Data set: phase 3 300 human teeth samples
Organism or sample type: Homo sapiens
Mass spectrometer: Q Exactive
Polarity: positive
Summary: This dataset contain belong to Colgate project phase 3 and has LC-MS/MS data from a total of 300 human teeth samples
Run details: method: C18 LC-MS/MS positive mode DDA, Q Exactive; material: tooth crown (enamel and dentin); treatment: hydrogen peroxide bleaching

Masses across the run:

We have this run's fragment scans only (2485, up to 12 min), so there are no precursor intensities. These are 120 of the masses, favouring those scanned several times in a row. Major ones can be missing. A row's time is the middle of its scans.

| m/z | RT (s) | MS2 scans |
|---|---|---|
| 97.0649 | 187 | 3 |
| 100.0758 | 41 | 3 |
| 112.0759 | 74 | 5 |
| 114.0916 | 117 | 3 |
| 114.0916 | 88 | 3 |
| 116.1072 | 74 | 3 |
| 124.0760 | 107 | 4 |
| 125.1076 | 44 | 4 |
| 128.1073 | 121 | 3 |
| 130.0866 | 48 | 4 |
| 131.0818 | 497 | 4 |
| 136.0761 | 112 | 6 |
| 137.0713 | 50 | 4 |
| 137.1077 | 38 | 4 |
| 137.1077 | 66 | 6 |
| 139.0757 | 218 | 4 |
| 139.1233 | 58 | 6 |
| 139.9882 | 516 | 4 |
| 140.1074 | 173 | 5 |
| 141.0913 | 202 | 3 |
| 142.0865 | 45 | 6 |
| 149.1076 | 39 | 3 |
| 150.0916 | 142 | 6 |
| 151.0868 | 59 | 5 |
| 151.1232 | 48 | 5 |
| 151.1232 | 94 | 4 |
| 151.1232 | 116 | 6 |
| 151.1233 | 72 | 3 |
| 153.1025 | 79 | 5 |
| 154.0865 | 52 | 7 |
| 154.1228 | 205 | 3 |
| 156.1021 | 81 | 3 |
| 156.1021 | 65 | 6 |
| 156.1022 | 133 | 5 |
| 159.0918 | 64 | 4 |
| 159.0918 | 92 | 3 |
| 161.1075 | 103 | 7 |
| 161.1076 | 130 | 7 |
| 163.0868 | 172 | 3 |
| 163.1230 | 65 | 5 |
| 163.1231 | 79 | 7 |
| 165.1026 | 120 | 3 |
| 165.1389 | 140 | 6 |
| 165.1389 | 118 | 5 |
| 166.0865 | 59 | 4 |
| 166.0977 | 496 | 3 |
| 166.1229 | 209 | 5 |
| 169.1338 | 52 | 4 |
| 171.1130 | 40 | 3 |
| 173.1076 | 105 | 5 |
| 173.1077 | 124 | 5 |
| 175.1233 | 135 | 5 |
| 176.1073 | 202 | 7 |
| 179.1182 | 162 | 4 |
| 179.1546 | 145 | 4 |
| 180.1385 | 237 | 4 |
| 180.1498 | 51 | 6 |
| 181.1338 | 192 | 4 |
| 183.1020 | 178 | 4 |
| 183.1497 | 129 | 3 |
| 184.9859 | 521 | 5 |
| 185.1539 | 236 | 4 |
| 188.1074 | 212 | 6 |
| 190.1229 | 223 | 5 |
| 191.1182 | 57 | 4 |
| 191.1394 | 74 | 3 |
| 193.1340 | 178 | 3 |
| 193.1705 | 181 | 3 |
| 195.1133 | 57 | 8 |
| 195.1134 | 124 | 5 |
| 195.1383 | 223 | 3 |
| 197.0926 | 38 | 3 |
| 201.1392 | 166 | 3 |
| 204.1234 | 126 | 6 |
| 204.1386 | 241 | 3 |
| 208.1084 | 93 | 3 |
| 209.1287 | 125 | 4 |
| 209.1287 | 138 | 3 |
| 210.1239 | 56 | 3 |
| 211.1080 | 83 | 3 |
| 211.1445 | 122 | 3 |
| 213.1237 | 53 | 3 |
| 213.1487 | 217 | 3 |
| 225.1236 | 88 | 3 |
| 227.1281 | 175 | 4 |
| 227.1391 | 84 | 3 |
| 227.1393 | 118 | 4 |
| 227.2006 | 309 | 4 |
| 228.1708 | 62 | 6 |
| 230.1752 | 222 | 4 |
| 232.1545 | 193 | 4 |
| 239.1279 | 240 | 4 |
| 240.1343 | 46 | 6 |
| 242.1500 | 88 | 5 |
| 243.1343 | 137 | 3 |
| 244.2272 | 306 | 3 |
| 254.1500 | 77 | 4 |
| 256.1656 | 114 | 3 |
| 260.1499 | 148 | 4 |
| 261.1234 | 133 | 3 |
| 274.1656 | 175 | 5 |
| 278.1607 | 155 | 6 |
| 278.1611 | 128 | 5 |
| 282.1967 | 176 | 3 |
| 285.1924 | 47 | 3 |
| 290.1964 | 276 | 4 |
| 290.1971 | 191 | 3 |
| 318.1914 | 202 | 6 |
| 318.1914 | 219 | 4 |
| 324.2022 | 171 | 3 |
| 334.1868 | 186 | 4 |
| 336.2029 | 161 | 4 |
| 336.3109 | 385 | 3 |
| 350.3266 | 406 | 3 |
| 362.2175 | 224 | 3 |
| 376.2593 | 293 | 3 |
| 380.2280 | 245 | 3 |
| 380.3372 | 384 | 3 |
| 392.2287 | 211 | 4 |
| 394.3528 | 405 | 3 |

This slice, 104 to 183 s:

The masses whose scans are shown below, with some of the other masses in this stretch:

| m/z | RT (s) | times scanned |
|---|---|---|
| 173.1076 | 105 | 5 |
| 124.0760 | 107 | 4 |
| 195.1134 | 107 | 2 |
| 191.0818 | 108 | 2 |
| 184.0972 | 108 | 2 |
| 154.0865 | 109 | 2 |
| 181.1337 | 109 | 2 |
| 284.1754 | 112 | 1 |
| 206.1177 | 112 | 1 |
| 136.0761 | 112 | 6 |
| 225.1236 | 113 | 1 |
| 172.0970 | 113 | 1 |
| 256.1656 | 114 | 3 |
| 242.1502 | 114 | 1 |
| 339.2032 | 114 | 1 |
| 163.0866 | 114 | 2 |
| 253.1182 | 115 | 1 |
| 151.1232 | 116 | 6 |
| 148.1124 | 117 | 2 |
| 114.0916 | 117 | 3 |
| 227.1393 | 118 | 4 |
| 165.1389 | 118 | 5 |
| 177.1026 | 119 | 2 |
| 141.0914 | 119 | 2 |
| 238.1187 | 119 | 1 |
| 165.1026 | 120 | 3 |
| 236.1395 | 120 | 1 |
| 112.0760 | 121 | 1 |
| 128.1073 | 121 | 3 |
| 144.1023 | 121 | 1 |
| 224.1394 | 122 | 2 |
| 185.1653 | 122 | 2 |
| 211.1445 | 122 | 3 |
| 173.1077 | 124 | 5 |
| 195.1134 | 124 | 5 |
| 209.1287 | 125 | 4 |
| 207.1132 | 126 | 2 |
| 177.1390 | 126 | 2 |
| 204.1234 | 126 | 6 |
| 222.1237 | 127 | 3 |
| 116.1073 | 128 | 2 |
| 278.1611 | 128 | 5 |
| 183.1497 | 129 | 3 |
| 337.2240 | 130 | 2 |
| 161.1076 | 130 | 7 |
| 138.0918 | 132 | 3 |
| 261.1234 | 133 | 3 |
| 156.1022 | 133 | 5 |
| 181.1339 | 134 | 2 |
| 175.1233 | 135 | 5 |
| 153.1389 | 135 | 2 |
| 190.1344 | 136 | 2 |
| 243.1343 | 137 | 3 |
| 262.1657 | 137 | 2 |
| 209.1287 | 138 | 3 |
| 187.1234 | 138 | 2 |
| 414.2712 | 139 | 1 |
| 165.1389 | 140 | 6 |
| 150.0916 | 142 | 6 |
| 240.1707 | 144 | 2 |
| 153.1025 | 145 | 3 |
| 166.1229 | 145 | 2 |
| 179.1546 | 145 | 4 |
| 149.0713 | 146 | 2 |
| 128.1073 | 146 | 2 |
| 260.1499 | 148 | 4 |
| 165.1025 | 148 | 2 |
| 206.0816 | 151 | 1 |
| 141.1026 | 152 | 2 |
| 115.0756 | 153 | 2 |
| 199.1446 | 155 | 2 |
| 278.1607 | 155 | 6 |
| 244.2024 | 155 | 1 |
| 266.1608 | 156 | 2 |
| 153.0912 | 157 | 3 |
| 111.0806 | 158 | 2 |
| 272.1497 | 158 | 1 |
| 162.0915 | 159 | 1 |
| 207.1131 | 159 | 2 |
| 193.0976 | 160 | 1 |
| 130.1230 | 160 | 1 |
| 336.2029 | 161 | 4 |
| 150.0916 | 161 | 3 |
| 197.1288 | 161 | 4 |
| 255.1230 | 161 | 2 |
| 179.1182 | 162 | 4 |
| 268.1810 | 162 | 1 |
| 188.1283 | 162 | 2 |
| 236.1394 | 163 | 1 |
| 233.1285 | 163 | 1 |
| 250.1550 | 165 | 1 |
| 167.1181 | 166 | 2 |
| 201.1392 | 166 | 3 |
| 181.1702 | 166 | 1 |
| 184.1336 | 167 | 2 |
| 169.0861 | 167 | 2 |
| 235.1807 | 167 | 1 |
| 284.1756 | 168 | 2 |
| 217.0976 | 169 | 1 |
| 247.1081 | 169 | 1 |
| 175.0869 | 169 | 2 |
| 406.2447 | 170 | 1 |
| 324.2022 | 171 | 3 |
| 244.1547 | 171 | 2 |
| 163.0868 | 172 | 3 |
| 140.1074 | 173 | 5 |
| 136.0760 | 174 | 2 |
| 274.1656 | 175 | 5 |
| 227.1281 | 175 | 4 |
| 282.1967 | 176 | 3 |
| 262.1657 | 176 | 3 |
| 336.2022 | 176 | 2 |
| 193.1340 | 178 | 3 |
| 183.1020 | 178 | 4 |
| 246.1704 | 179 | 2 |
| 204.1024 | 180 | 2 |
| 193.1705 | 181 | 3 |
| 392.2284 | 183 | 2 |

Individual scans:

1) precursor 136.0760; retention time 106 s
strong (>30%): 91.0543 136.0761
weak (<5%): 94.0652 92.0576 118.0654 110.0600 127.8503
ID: Composition C8H10NO+; not identified further. Estimated probability 1.00. Class: Benzene and substituted derivatives.
Fragment ions:
- 136.0761: C8H10NO+ precursor
- 91.0543: C7H7+ (loss of CH3NO)

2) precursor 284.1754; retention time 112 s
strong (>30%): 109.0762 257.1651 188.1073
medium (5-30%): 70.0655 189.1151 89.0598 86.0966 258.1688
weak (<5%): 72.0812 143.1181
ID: Composition C17H22N3O+; not identified further. Estimated probability 0.96.
Fragment ions:
- 257.1651: C16H21N2O+ (loss of HCN)
- 189.1151: C12H15NO+•
- 188.1073: C12H14NO+ (loss of C5H8N2)
- 109.0762: C6H9N2+ (loss of C11H13NO)
- 86.0966: C5H12N+ (loss of C12H10N2O)
- 72.0812: C4H10N+
- 70.0655: C4H8N+

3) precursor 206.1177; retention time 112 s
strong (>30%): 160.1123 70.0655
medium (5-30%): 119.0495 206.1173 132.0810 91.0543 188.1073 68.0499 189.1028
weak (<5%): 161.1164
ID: C12H16NO2+; most likely C12H15NO2 as [M+H]+. No structure assigned. Estimated probability 0.98.
Candidates for C12H15NO2 [M+H]+, with the chance of each:
- 0.05 (3-methylphenyl) pyrrolidine-2-carboxylate, Cc1cccc(OC(=O)C2CCCN2)c1
- 0.05 O=C(C1CCCN1)C(O)c1ccccc1 (in silico)
- 0.90 none of these
Fragment ions:
- 206.1173: C12H16NO2+ precursor
- 188.1073: C12H14NO+ (loss of H2O)
- 160.1123: C11H14N+ (loss of CH2O2)
- 132.0810: C9H10N+ (loss of C3H6O2)
- 119.0495: C8H7O+ (loss of C4H9NO)
- 91.0543: C7H7+ (loss of C5H9NO2)
- 70.0655: C4H8N+ (loss of C8H8O2)
- 68.0499: C4H6N+ (loss of C8H10O2)

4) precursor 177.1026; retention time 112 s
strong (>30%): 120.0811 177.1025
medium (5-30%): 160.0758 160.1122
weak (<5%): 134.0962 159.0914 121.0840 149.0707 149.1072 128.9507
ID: Composition C10H13N2O+; not identified further. Estimated probability 0.99.
Fragment ions:
- 177.1025: C10H13N2O+ precursor
- 160.0758: C10H10NO+ (loss of NH3)
- 120.0811: C8H10N+ (loss of C2H3NO)

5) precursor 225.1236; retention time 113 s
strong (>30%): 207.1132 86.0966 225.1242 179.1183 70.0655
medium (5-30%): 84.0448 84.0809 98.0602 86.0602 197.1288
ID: Composition C11H17N2O3+; not identified further. Estimated probability 0.99.
Fragment ions:
- 225.1242: C11H17N2O3+ precursor
- 207.1132: C11H15N2O2+ (loss of H2O)
- 197.1288: C10H17N2O2+ (loss of CO)
- 179.1183: C10H15N2O+ (loss of CH2O2)
- 98.0602: C5H8NO+ (loss of C6H9NO2)
- 86.0966: C5H12N+ (loss of C6H5NO3)
- 86.0602: C4H8NO+ (loss of C7H9NO2)
- 84.0809: C5H10N+ (loss of C6H7NO3)
- 84.0448: C4H6NO+ (loss of C7H11NO2)
- 70.0655: C4H8N+ (loss of C7H9NO3)

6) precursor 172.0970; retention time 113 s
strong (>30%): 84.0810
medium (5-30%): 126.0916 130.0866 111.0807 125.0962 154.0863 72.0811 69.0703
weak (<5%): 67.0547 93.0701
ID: C8H14NO3+; most likely C8H13NO3 as [M+H]+. No structure assigned. Estimated probability 0.98. Class: Carboxylic acids and derivatives.
Fragment ions:
- 154.0863: C8H12NO2+ (loss of H2O)
- 130.0866: C6H12NO2+ (loss of C2H2O)
- 126.0916: C7H12NO+ (loss of CH2O2)
- 111.0807: C7H11O+ (loss of CH3NO2)
- 93.0701: C7H9+ (loss of CH5NO3)
- 84.0810: C5H10N+ (loss of C3H4O3)
- 72.0811: C4H10N+ (loss of C4H4O3)
- 69.0703: C5H9+ (loss of C3H5NO3)
- 67.0547: C5H7+ (loss of C3H7NO3)

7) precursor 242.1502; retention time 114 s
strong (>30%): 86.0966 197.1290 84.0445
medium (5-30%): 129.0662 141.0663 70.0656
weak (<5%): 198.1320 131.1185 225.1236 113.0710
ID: [M+H]+ of C11H19N3O3; a weak lead is CC(C)CC1NC(=O)C(CCC(N)=O)NC1=O or something close to it. Estimated probability 0.51. Class: Carboxylic acids and derivatives.
Fragment ions:
- 197.1290: C10H17N2O2+ (loss of CH3NO)
- 141.0663: C6H9N2O2+ (loss of C5H11NO)
- 129.0662: C5H9N2O2+ (loss of C6H11NO)
- 86.0966: C5H12N+ (loss of C6H8N2O3)
- 84.0445: C4H6NO+ (loss of C7H14N2O2)
- 70.0656: C4H8N+ (loss of C7H12N2O3)

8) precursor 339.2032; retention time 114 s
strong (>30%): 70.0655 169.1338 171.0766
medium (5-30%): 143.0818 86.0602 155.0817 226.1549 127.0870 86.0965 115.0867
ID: C16H27N4O4+; most likely C16H26N4O4 as [M+H]+. No structure assigned. Estimated probability 0.99. Class: Carboxylic acids and derivatives.
Fragment ions:
- 226.1549: C11H20N3O2+ (loss of C5H7NO2)
- 171.0766: C7H11N2O3+ (loss of C9H16N2O)
- 169.1338: C9H17N2O+ (loss of C7H10N2O3)
- 155.0817: C7H11N2O2+ (loss of C9H16N2O2)
- 143.0818: C6H11N2O2+ (loss of C10H16N2O2)
- 127.0870: C6H11N2O+
- 115.0867: C5H11N2O+
- 86.0965: C5H12N+
- 86.0602: C4H8NO+
- 70.0655: C4H8N+

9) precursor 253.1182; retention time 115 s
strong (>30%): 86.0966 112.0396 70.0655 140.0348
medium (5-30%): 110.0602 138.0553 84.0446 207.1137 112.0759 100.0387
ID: C12H17N2O4+; most likely C12H16N2O4 as [M+H]+. No structure assigned. Estimated probability 0.89. Class: Carboxylic acids and derivatives.
Fragment ions:
- 207.1137: C11H15N2O2+ (loss of CH2O2)
- 140.0348: C6H6NO3+ (loss of C6H11NO)
- 138.0553: C7H8NO2+ (loss of C5H9NO2)
- 112.0759: C6H10NO+ (loss of C6H7NO3)
- 112.0396: C5H6NO2+ (loss of C7H11NO2)
- 110.0602: C6H8NO+ (loss of C6H9NO3)
- 100.0387: C4H6NO2+ (loss of C8H11NO2)
- 86.0966: C5H12N+ (loss of C7H5NO4)
- 84.0446: C4H6NO+ (loss of C8H11NO3)
- 70.0655: C4H8N+ (loss of C8H9NO4)

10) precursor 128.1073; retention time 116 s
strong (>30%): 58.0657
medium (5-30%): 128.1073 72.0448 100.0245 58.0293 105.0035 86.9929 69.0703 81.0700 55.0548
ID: Composition C7H14NO+; not identified further. Estimated probability 0.96.
Fragment ions:
- 128.1073: C7H14NO+ precursor
- 81.0700: C6H9+ (loss of CH5NO)
- 72.0448: C3H6NO+ (loss of C4H8)
- 69.0703: C5H9+ (loss of C2H5NO)
- 58.0657: C3H8N+ (loss of C4H6O)
- 58.0293: C2H4NO+ (loss of C5H10)
- 55.0548: C4H7+ (loss of C3H7NO)

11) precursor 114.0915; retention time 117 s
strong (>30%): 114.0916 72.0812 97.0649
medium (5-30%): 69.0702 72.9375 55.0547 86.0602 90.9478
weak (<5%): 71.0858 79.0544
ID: Composition C6H12NO+; not identified further. Estimated probability 1.00.
Fragment ions:
- 114.0916: C6H12NO+ precursor
- 97.0649: C6H9O+ (loss of NH3)
- 86.0602: C4H8NO+ (loss of C2H4)
- 79.0544: C6H7+ (loss of H2O + NH3)
- 72.0812: C4H10N+ (loss of C2H2O)
- 71.0858: C5H11+ (loss of HNCO)
- 69.0702: C5H9+ (loss of CH3NO)
- 55.0547: C4H7+ (loss of C2H5NO)

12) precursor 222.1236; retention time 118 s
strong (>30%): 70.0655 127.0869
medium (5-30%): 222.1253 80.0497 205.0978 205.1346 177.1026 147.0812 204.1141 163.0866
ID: C11H16N3O2+; most likely C11H15N3O2 as [M+H]+. No structure assigned. Estimated probability 0.85. Class: Carboxylic acids and derivatives.
Fragment ions:
- 222.1253: C11H16N3O2+ precursor
- 205.0978: C11H13N2O2+ (loss of NH3)
- 204.1141: C11H14N3O+ (loss of H2O)
- 177.1026: C10H13N2O+ (loss of CH3NO)
- 163.0866: C9H11N2O+ (loss of C2H5NO)
- 147.0812: C10H11O+ (loss of CH5N3O)
- 127.0869: C6H11N2O+ (loss of C5H5NO)
- 80.0497: C5H6N+ (loss of C6H10N2O2)
- 70.0655: C4H8N+ (loss of C7H8N2O2)

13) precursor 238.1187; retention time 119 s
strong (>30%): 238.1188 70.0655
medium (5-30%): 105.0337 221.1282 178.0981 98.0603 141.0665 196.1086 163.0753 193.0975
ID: Composition C11H16N3O3+; not identified further. Estimated probability 0.97.
Fragment ions:
- 238.1188: C11H16N3O3+ precursor
- 196.1086: C9H14N3O2+ (loss of C2H2O)
- 193.0975: C10H13N2O2+ (loss of CH3NO)
- 178.0981: C9H12N3O+ (loss of C2H4O2)
- 163.0753: C10H11O2+ (loss of CH5N3O)
- 141.0665: C6H9N2O2+ (loss of C5H7NO)
- 105.0337: C7H5O+ (loss of C4H11N3O2)
- 98.0603: C5H8NO+ (loss of C6H8N2O2)
- 70.0655: C4H8N+ (loss of C7H8N2O3)

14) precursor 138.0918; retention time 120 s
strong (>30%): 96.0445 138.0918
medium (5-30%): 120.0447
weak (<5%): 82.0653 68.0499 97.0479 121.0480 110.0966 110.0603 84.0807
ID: Composition C8H12NO+; not identified further. Estimated probability 1.00.
Fragment ions:
- 138.0918: C8H12NO+ precursor
- 96.0445: C5H6NO+ (loss of C3H6)

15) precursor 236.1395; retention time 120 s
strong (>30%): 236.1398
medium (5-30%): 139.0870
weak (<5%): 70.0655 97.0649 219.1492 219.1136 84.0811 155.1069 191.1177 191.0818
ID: Composition C12H18N3O2+; not identified further. Estimated probability 0.98.
Fragment ions:
- 236.1398: C12H18N3O2+ precursor
- 219.1136: C12H15N2O2+ (loss of NH3)
- 191.1177: C11H15N2O+ (loss of CH3NO)
- 191.0818: C10H11N2O2+ (loss of C2H7N)
- 155.1069: C9H15O2+ (loss of C3H3N3)
- 139.0870: C7H11N2O+ (loss of C5H7NO)
- 97.0649: C6H9O+ (loss of C6H9N3O)
- 84.0811: C5H10N+ (loss of C7H8N2O2)
- 70.0655: C4H8N+ (loss of C8H10N2O2)

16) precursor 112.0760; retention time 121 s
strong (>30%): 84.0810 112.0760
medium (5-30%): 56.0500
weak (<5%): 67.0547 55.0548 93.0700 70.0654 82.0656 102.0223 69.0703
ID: Composition C6H10NO+; not identified further. Estimated probability 1.00.
Candidates for C6H11NO2 [M+H-H2O]+, with the chance of each:
- 0.15 Pipecolic acid, O=C(O)C1CCCCN1
- 0.07 Nipecotic acid, O=C(O)C1CCCNC1
- 0.04 2-(butylideneamino)acetic acid, CCCC=NCC(=O)O
- 0.74 none of these
Fragment ions:
- 112.0760: C6H10NO+ precursor
- 84.0810: C5H10N+ (loss of CO)
- 67.0547: C5H7+ (loss of CH3NO)
- 56.0500: C3H6N+ (loss of C3H4O)
- 55.0548: C4H7+ (loss of C2H3NO)

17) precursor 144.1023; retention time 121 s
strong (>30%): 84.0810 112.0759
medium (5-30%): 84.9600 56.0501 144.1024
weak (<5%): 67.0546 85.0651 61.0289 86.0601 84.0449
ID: Composition C7H14NO2+; not identified further. Estimated probability 0.99.
Fragment ions:
- 144.1024: C7H14NO2+ precursor
- 112.0759: C6H10NO+ (loss of CH4O)
- 84.0810: C5H10N+ (loss of C2H4O2)
- 56.0501: C3H6N+ (loss of C4H8O2)

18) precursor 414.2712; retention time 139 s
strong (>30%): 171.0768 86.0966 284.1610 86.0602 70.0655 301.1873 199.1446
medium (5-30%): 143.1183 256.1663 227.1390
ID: C19H36N5O5+; most likely C19H35N5O5 as [M+H]+. No structure assigned. Estimated probability 0.98.
Fragment ions:
- 301.1873: C13H25N4O4+ (loss of C6H11NO)
- 284.1610: C13H22N3O4+ (loss of C6H14N2O)
- 256.1663: C12H22N3O3+ (loss of C7H14N2O2)
- 227.1390: C11H19N2O3+ (loss of C8H17N3O2)
- 199.1446: C10H19N2O2+
- 171.0768: C7H11N2O3+
- 143.1183: C7H15N2O+
- 86.0966: C5H12N+
- 86.0602: C4H8NO+
- 70.0655: C4H8N+

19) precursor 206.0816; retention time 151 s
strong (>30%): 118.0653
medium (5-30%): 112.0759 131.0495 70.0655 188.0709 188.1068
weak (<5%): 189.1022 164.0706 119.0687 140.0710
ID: C11H12NO3+; most likely C11H11NO3 as [M+H]+. No structure assigned. Estimated probability 0.94.
Fragment ions:
- 188.0709: C11H10NO2+ (loss of H2O)
- 164.0706: C9H10NO2+ (loss of C2H2O)
- 131.0495: C9H7O+ (loss of C2H5NO2)
- 118.0653: C8H8N+ (loss of C3H4O3)
- 70.0655: C4H8N+ (loss of C7H4O3)

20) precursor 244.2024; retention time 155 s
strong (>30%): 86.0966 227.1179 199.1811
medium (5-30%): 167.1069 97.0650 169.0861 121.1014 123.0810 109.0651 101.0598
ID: C12H26N3O2+; most likely C12H25N3O2 as [M+H]+. No structure assigned. Estimated probability 0.97. Class: Carboxylic acids and derivatives.
Fragment ions:
- 199.1811: C11H23N2O+ (loss of CH3NO)
- 123.0810: C8H11O+
- 121.1014: C9H13+
- 109.0651: C7H9O+
- 101.0598: C5H9O2+ (loss of C7H17N3)
- 97.0650: C6H9O+ (loss of C6H17N3O)
- 86.0966: C5H12N+ (loss of C7H14N2O2)

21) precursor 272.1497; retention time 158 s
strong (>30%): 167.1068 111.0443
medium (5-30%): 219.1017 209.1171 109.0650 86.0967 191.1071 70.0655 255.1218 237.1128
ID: Composition C13H22NO5+; not identified further. Estimated probability 1.00.
Fragment ions:
- 237.1128: C13H17O4+ (loss of H2O + NH3)
- 219.1017: C13H15O3+ (loss of 2 H2O + NH3)
- 209.1171: C12H17O3+ (loss of CH5NO2)
- 191.1071: C12H15O2+
- 167.1068: C10H15O2+ (loss of C3H7NO3)
- 111.0443: C6H7O2+ (loss of C7H15NO3)
- 109.0650: C7H9O+ (loss of C6H13NO4)

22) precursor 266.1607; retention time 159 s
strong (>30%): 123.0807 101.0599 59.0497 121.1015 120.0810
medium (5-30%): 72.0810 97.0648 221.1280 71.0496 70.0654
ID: Composition C11H24NO6+; not identified further. Estimated probability 0.99.
Fragment ions:
- 123.0807: C8H11O+
- 121.1015: C9H13+
- 101.0599: C5H9O2+ (loss of C6H15NO4)
- 97.0648: C6H9O+
- 71.0496: C4H7O+ (loss of C7H17NO5)
- 59.0497: C3H7O+

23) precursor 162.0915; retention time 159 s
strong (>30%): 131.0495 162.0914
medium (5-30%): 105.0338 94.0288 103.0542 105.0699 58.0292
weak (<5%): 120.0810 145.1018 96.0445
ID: Composition C10H12NO+; not identified further. Estimated probability 1.00.
Fragment ions:
- 162.0914: C10H12NO+ precursor
- 131.0495: C9H7O+ (loss of CH5N)
- 120.0810: C8H10N+ (loss of C2H2O)
- 105.0699: C8H9+ (loss of C2H3NO)
- 105.0338: C7H5O+ (loss of C3H7N)
- 103.0542: C8H7+ (loss of C2H5NO)
- 94.0288: C5H4NO+ (loss of C5H8)
- 58.0292: C2H4NO+ (loss of C8H8)

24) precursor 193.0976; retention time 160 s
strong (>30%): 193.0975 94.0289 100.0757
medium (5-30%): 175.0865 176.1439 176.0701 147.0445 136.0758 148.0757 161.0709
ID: Ion formula probably C10H13N2O2+. Estimated probability 0.72.
Fragment ions:
- 193.0975: C10H13N2O2+ precursor
- 176.0701: C10H10NO2+ (loss of NH3)
- 175.0865: C10H11N2O+ (loss of H2O)
- 161.0709: C9H9N2O+ (loss of CH4O)
- 148.0757: C9H10NO+ (loss of CH3NO)
- 147.0445: C9H7O2+ (loss of CH6N2)
- 136.0758: C8H10NO+ (loss of C2H3NO)
- 100.0757: C5H10NO+ (loss of C5H3NO)
- 94.0289: C5H4NO+ (loss of C5H9NO)

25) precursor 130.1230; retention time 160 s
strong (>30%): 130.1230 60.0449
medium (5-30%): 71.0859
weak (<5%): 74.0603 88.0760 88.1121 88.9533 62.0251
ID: C7H16NO+; most likely C7H15NO as [M+H]+. No structure assigned. Estimated probability 0.97.
Candidates for C7H15NO [M+H]+, with the chance of each:
- 0.07 N-pentylacetamide, CCCCCNC(C)=O
- 0.04 N-(3-Methylbutyl)acetamide, CC(=O)NCCC(C)C
- 0.89 none of these
Fragment ions:
- 130.1230: C7H16NO+ precursor
- 88.0760: C4H10NO+ (loss of C3H6)
- 74.0603: C3H8NO+ (loss of C4H8)
- 71.0859: C5H11+ (loss of C2H5NO)
- 60.0449: C2H6NO+ (loss of C5H10)

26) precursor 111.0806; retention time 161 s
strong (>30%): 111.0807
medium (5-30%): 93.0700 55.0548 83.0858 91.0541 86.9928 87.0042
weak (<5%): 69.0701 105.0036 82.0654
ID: Composition C7H11O+; not identified further. Estimated probability 1.00.
Fragment ions:
- 111.0807: C7H11O+ precursor
- 93.0700: C7H9+ (loss of H2O)
- 83.0858: C6H11+ (loss of CO)
- 69.0701: C5H9+ (loss of C2H2O)
- 55.0548: C4H7+ (loss of C3H4O)

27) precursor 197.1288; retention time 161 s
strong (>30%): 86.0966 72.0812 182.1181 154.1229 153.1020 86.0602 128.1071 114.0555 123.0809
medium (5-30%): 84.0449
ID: Ion formula probably C10H17N2O2+. Estimated probability 0.75.
Fragment ions:
- 154.1229: C9H16NO+ (loss of HNCO)
- 153.1020: C8H13N2O+ (loss of C2H4O)
- 128.1071: C7H14NO+ (loss of C3H3NO)
- 123.0809: C8H11O+ (loss of C2H6N2O)
- 114.0555: C5H8NO2+ (loss of C5H9N)
- 86.0966: C5H12N+ (loss of C5H5NO2)
- 86.0602: C4H8NO+ (loss of C6H9NO)
- 84.0449: C4H6NO+ (loss of C6H11NO)
- 72.0812: C4H10N+ (loss of C6H7NO2)

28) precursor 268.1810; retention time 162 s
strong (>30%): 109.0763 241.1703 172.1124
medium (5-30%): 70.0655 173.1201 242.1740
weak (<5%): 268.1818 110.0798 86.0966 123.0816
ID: Composition C17H22N3+; not identified further. Estimated probability 0.99.
Fragment ions:
- 268.1818: C17H22N3+ precursor
- 241.1703: C16H21N2+ (loss of HCN)
- 172.1124: C12H14N+ (loss of C5H8N2)
- 109.0763: C6H9N2+ (loss of C11H13N)
- 70.0655: C4H8N+ (loss of C13H14N2)

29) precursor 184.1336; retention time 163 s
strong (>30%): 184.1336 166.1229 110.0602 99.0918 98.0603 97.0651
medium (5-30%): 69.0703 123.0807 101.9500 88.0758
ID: Composition C10H18NO2+; not identified further. Estimated probability 0.98.
Fragment ions:
- 184.1336: C10H18NO2+ precursor
- 166.1229: C10H16NO+ (loss of H2O)
- 123.0807: C8H11O+ (loss of C2H7NO)
- 110.0602: C6H8NO+ (loss of C4H10O)
- 98.0603: C5H8NO+ (loss of C5H10O)
- 97.0651: C6H9O+ (loss of C4H9NO)
- 88.0758: C4H10NO+ (loss of C6H8O)
- 69.0703: C5H9+ (loss of C5H9NO2)

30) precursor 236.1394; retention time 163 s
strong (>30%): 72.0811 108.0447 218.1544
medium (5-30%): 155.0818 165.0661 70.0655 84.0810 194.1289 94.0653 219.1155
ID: C12H18N3O2+; most likely C12H17N3O2 as [M+H]+. No structure assigned. Estimated probability 0.79.
Candidates for C12H17N3O2 [M+H]+, with the chance of each:
- 0.07 Cn1cccc1C(=O)NCC(=O)N1CCCC1 (in silico)
- 0.04 Inidascamine, NC(C(=O)N1CCCC1)C(O)c1ccncc1
- 0.89 none of these
Fragment ions:
- 194.1289: C10H16N3O+ (loss of C2H2O)
- 165.0661: C8H9N2O2+ (loss of C4H9N)
- 155.0818: C7H11N2O2+ (loss of C5H7N)
- 108.0447: C6H6NO+ (loss of C6H12N2O)
- 94.0653: C6H8N+ (loss of C6H10N2O2)
- 84.0810: C5H10N+ (loss of C7H8N2O2)
- 72.0811: C4H10N+ (loss of C8H8N2O2)
- 70.0655: C4H8N+ (loss of C8H10N2O2)

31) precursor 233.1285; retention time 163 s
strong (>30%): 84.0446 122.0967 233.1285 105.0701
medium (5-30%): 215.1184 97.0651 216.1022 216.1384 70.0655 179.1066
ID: Composition C13H17N2O2+; not identified further. Estimated probability 1.00. Class: Carboxylic acids and derivatives.
Fragment ions:
- 233.1285: C13H17N2O2+ precursor
- 216.1022: C13H14NO2+ (loss of NH3)
- 215.1184: C13H15N2O+ (loss of H2O)
- 179.1066: C11H15O2+ (loss of C2H2N2)
- 122.0967: C8H12N+ (loss of C5H5NO2)
- 105.0701: C8H9+ (loss of C5H8N2O2)
- 97.0651: C6H9O+ (loss of C7H8N2O)
- 84.0446: C4H6NO+ (loss of C9H11NO)
- 70.0655: C4H8N+ (loss of C9H9NO2)

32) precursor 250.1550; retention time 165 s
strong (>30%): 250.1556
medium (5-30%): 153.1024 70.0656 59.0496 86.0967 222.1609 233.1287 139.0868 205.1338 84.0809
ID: Composition C13H20N3O2+; not identified further. Estimated probability 0.99.
Fragment ions:
- 250.1556: C13H20N3O2+ precursor
- 233.1287: C13H17N2O2+ (loss of NH3)
- 222.1609: C12H20N3O+ (loss of CO)
- 205.1338: C12H17N2O+ (loss of CH3NO)
- 153.1024: C8H13N2O+ (loss of C5H7NO)
- 139.0868: C7H11N2O+ (loss of C6H9NO)
- 86.0967: C5H12N+ (loss of C8H8N2O2)
- 84.0809: C5H10N+ (loss of C8H10N2O2)
- 70.0656: C4H8N+ (loss of C9H12N2O2)
- 59.0496: C3H7O+ (loss of C10H13N3O)

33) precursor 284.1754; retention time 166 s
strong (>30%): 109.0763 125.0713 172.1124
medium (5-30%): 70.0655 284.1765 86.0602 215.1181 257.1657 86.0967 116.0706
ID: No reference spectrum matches. Tentative formulas, best first: C17H22N3O+, score 0.21. Precursor loses HCN to 257.1657. Small ions: 172.1124 C12H14N+, 125.0713 C6H9N2O+, 109.0763 C6H9N2+, 86.0967 C5H12N+, 86.0602 C4H8NO+, 70.0655 C4H8N+.

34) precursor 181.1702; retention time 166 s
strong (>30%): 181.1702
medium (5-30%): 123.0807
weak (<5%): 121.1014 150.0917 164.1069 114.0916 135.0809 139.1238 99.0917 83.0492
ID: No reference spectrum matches. Formula: undetermined. Precursor loses C3H6 to 139.1238. Small ions: 121.1014 C9H13+, 99.0917 C5H11N2+.

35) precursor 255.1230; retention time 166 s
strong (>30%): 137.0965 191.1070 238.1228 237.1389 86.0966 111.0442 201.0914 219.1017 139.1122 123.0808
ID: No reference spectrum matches. Formula: undetermined. Precursor loses 2 H2O to 219.1017, 3 H2O to 201.0914, CH2O2 + H2O to 191.1070, C5H8O4 to 123.0808. Small ions: 139.1122 C9H15O+, 137.0965 C9H13O+, 123.0808 C8H11O+, 111.0442 C6H7O2+, 86.0966 C5H12N+.

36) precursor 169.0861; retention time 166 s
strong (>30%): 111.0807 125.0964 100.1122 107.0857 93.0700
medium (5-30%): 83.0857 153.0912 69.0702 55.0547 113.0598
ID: Composition C9H13O3+; not identified further. Estimated probability 1.00.
Fragment ions:
- 125.0964: C8H13O+ (loss of CO2)
- 113.0598: C6H9O2+ (loss of C3H4O)
- 111.0807: C7H11O+ (loss of C2H2O2)
- 107.0857: C8H11+ (loss of CH2O3)
- 93.0700: C7H9+ (loss of C2H4O3)
- 83.0857: C6H11+ (loss of C3H2O3)
- 69.0702: C5H9+ (loss of C4H4O3)
- 55.0547: C4H7+ (loss of C5H6O3)

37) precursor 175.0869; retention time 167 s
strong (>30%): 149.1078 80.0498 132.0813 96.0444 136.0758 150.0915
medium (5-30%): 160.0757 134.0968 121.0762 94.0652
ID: Ion formula probably C10H11N2O+. Estimated probability 0.52.
Fragment ions:
- 136.0758: C8H10NO+ (loss of C2HN)
- 132.0813: C9H10N+ (loss of HNCO)
- 121.0762: C7H9N2+ (loss of C3H2O)
- 96.0444: C5H6NO+ (loss of C5H5N)
- 94.0652: C6H8N+ (loss of C4H3NO)
- 80.0498: C5H6N+ (loss of C5H5NO)

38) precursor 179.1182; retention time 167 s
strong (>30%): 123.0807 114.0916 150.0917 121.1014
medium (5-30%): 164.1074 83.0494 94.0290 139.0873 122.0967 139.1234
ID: Composition C10H15N2O+; not identified further. Estimated probability 0.97.
Fragment ions:
- 150.0917: C9H12NO+ (loss of CH3N)
- 139.0873: C7H11N2O+ (loss of C3H4)
- 123.0807: C8H11O+ (loss of C2H4N2)
- 122.0967: C8H12N+ (loss of C2H3NO)
- 121.1014: C9H13+ (loss of CH2N2O)
- 114.0916: C6H12NO+ (loss of C4H3N)
- 94.0290: C5H4NO+ (loss of C5H11N)
- 83.0494: C5H7O+ (loss of C5H8N2)

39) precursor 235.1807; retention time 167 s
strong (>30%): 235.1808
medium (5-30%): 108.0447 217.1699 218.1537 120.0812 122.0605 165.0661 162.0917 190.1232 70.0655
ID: Composition C14H23N2O+; not identified further. Estimated probability 0.96.
Fragment ions:
- 235.1808: C14H23N2O+ precursor
- 218.1537: C14H20NO+ (loss of NH3)
- 217.1699: C14H21N2+ (loss of H2O)
- 190.1232: C12H16NO+ (loss of C2H7N)
- 162.0917: C10H12NO+ (loss of C4H11N)
- 122.0605: C7H8NO+ (loss of C7H15N)
- 120.0812: C8H10N+ (loss of C6H13NO)
- 108.0447: C6H6NO+ (loss of C8H17N)
- 70.0655: C4H8N+ (loss of C10H15NO)

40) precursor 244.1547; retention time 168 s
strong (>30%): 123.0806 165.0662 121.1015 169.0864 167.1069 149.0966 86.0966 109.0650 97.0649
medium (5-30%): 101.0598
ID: Composition C12H22NO4+; not identified further. Estimated probability 1.00.
Fragment ions:
- 169.0864: C9H13O3+ (loss of C3H9NO)
- 167.1069: C10H15O2+ (loss of C2H7NO2)
- 149.0966: C10H13O+
- 123.0806: C8H11O+ (loss of C4H11NO3)
- 121.1015: C9H13+ (loss of C3H9NO4)
- 109.0650: C7H9O+ (loss of C5H13NO3)
- 101.0598: C5H9O2+ (loss of C7H13NO2)
- 97.0649: C6H9O+ (loss of C6H13NO3)

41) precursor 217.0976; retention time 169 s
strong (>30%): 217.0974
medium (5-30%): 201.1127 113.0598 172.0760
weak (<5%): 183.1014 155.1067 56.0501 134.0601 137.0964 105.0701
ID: C12H13N2O2+; most likely C12H12N2O2 as [M+H]+. No structure assigned. Estimated probability 0.89.
Fragment ions:
- 217.0974: C12H13N2O2+ precursor
- 172.0760: C11H10NO+ (loss of CH3NO)
- 134.0601: C8H8NO+ (loss of C4H5NO)
- 113.0598: C6H9O2+ (loss of C6H4N2)
- 105.0701: C8H9+ (loss of C4H4N2O2)
- 56.0501: C3H6N+ (loss of C9H7NO2)

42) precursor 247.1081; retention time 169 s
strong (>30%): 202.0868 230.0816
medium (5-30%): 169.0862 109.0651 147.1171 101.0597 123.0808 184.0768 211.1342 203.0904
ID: Composition C13H15N2O3+; not identified further. Estimated probability 1.00.
Fragment ions:
- 230.0816: C13H12NO3+ (loss of NH3)
- 202.0868: C12H12NO2+ (loss of CH3NO)
- 184.0768: C12H10NO+ (loss of CH5NO2)
- 169.0862: C9H13O3+ (loss of C4H2N2)
- 147.1171: C11H15+ (loss of C2N2O3)
- 123.0808: C8H11O+ (loss of C5H4N2O2)
- 109.0651: C7H9O+ (loss of C6H6N2O2)
- 101.0597: C5H9O2+ (loss of C8H6N2O)

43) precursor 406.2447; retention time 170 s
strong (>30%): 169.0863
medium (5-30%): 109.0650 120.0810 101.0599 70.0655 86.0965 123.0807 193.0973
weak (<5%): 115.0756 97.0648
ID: C19H36NO8+; most likely C19H32O8 as [M+NH4]+. No structure assigned. Estimated probability 0.94.
Fragment ions:
- 169.0863: C9H13O3+
- 123.0807: C8H11O+
- 115.0756: C6H11O2+
- 109.0650: C7H9O+
- 101.0599: C5H9O2+
- 97.0648: C6H9O+

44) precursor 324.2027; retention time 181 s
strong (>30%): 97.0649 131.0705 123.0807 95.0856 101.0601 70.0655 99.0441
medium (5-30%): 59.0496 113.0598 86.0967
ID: Composition C14H30NO7+; not identified further. Estimated probability 0.98.
Fragment ions:
- 131.0705: C6H11O3+ (loss of C8H19NO4)
- 123.0807: C8H11O+
- 113.0598: C6H9O2+
- 101.0601: C5H9O2+
- 99.0441: C5H7O2+
- 97.0649: C6H9O+
- 95.0856: C7H11+
- 59.0496: C3H7O+

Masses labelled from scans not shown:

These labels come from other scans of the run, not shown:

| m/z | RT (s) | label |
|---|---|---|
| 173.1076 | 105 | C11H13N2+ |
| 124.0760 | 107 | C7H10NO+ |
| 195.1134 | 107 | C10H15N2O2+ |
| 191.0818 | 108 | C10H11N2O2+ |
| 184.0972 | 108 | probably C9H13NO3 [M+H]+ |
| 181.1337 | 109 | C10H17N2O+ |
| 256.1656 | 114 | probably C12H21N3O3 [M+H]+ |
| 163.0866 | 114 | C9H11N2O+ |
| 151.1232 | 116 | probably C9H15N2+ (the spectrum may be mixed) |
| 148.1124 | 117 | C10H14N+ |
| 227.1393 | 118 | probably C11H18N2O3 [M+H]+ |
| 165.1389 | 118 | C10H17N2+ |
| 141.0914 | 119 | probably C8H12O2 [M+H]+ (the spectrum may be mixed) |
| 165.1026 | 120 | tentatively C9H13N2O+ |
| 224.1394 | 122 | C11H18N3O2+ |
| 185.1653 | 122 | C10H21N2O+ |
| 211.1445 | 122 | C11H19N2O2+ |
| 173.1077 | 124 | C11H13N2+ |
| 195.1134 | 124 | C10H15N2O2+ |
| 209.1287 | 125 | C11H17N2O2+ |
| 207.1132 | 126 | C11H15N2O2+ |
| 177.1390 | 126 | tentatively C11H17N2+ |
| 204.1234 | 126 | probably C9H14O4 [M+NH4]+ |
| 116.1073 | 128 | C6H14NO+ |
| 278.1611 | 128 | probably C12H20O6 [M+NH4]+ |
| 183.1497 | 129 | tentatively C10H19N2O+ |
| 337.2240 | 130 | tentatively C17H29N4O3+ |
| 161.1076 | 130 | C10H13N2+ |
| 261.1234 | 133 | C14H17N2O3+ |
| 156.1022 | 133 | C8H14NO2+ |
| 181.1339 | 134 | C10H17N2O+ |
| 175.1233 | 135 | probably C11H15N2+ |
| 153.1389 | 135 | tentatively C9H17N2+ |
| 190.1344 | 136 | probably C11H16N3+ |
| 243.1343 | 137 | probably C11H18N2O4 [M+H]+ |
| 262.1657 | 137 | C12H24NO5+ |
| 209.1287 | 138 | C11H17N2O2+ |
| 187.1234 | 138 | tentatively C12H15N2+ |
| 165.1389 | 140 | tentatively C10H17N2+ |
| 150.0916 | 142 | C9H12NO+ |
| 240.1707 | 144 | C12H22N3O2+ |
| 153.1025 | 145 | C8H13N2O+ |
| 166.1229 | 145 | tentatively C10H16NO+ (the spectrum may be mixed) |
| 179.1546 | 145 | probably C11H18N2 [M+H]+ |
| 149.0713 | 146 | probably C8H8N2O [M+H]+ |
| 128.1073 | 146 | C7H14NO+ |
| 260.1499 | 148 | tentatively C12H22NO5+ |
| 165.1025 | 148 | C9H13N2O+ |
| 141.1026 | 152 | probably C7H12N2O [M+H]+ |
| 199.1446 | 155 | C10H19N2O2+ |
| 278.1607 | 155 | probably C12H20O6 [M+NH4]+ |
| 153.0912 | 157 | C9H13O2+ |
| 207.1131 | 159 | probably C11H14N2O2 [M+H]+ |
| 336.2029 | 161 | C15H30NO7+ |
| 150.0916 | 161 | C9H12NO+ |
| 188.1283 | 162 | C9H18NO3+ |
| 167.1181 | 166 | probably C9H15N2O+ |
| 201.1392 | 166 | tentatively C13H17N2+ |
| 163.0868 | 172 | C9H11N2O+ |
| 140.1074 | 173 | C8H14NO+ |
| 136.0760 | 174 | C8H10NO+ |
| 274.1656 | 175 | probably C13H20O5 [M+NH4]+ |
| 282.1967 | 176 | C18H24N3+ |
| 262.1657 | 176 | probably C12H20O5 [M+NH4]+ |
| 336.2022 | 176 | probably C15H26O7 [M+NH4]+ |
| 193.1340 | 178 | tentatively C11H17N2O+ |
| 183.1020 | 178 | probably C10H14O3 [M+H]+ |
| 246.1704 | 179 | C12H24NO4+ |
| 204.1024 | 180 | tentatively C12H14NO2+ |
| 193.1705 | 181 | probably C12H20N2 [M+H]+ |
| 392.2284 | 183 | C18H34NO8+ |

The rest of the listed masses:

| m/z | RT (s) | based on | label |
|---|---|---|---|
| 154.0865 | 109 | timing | probably [M+H-H2O]+ of the molecule that gives 172.0970 (C8H13NO3) |
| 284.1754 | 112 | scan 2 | C17H22N3O+ |
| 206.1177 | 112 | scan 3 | probably C12H15NO2 [M+H]+ |
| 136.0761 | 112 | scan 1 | C8H10NO+ |
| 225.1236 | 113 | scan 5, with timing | probably [M+H-NH3]+ of the molecule that gives 242.1502 (tentatively CC(C)CC1NC(=O)C(CCC(N)=O)NC1=O or an isomer) |
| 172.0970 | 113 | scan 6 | probably C8H13NO3 [M+H]+ |
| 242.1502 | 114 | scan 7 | tentatively CC(C)CC1NC(=O)C(CCC(N)=O)NC1=O or an isomer, C11H19N3O3 [M+H]+ |
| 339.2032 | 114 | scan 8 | probably C16H26N4O4 [M+H]+ |
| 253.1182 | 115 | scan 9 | probably C12H16N2O4 [M+H]+ |
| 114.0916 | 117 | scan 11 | C6H12NO+ |
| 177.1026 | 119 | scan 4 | C10H13N2O+ |
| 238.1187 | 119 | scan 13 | C11H16N3O3+ |
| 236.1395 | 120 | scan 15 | C12H18N3O2+ |
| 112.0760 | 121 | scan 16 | C6H10NO+ |
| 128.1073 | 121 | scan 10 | C7H14NO+ |
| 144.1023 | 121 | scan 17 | C7H14NO2+ |
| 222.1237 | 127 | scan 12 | probably C11H15N3O2 [M+H]+ |
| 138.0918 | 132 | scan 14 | C8H12NO+ |
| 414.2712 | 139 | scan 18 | probably C19H35N5O5 [M+H]+ |
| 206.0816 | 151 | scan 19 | probably C11H11NO3 [M+H]+ |
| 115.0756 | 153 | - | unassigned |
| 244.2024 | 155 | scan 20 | probably C12H25N3O2 [M+H]+ |
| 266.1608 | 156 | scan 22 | C11H24NO6+ |
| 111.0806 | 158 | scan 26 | C7H11O+ |
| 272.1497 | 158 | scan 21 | C13H22NO5+ |
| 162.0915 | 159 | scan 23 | C10H12NO+ |
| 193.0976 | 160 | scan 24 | tentatively C10H13N2O2+ |
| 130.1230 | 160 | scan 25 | probably C7H15NO [M+H]+ |
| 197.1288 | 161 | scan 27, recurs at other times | tentatively C10H17N2O2+ (perhaps background, or a peak's tail) |
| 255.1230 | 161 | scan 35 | unassigned |
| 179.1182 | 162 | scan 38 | C10H15N2O+ |
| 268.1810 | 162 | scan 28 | C17H22N3+ |
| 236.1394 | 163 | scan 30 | probably C12H17N3O2 [M+H]+ |
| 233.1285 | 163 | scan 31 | C13H17N2O2+ |
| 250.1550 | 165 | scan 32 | C13H20N3O2+ |
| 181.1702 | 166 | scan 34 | unassigned |
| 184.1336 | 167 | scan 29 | C10H18NO2+ |
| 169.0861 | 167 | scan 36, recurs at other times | C9H13O3+ (perhaps background, or a peak's tail) |
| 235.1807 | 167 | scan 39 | C14H23N2O+ |
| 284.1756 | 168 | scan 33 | unassigned |
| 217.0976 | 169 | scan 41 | probably C12H12N2O2 [M+H]+ |
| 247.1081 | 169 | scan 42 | C13H15N2O3+ |
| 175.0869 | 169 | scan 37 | tentatively C10H11N2O+ |
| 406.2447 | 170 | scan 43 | probably C19H32O8 [M+NH4]+ |
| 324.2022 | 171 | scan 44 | C14H30NO7+ |
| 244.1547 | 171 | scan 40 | C12H22NO4+ |
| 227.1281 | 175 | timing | probably [M+H-H2O]+ of the molecule that gives 262.1657 (C12H20O5) |

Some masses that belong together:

- At 113 s, 2 masses probably come from one molecule, C8H13NO3: 172.0970 [M+H]+ and 154.0865 [M+H-H2O]+.
- At 114 s, 2 masses probably come from one molecule, tentatively CC(C)CC1NC(=O)C(CCC(N)=O)NC1=O or an isomer (C11H19N3O3): 242.1502 [M+H]+ and 225.1236 [M+H-NH3]+.
- At 176 s, 2 masses probably come from one molecule, C12H20O5: 262.1657 [M+NH4]+ and 227.1281 [M+H-H2O]+.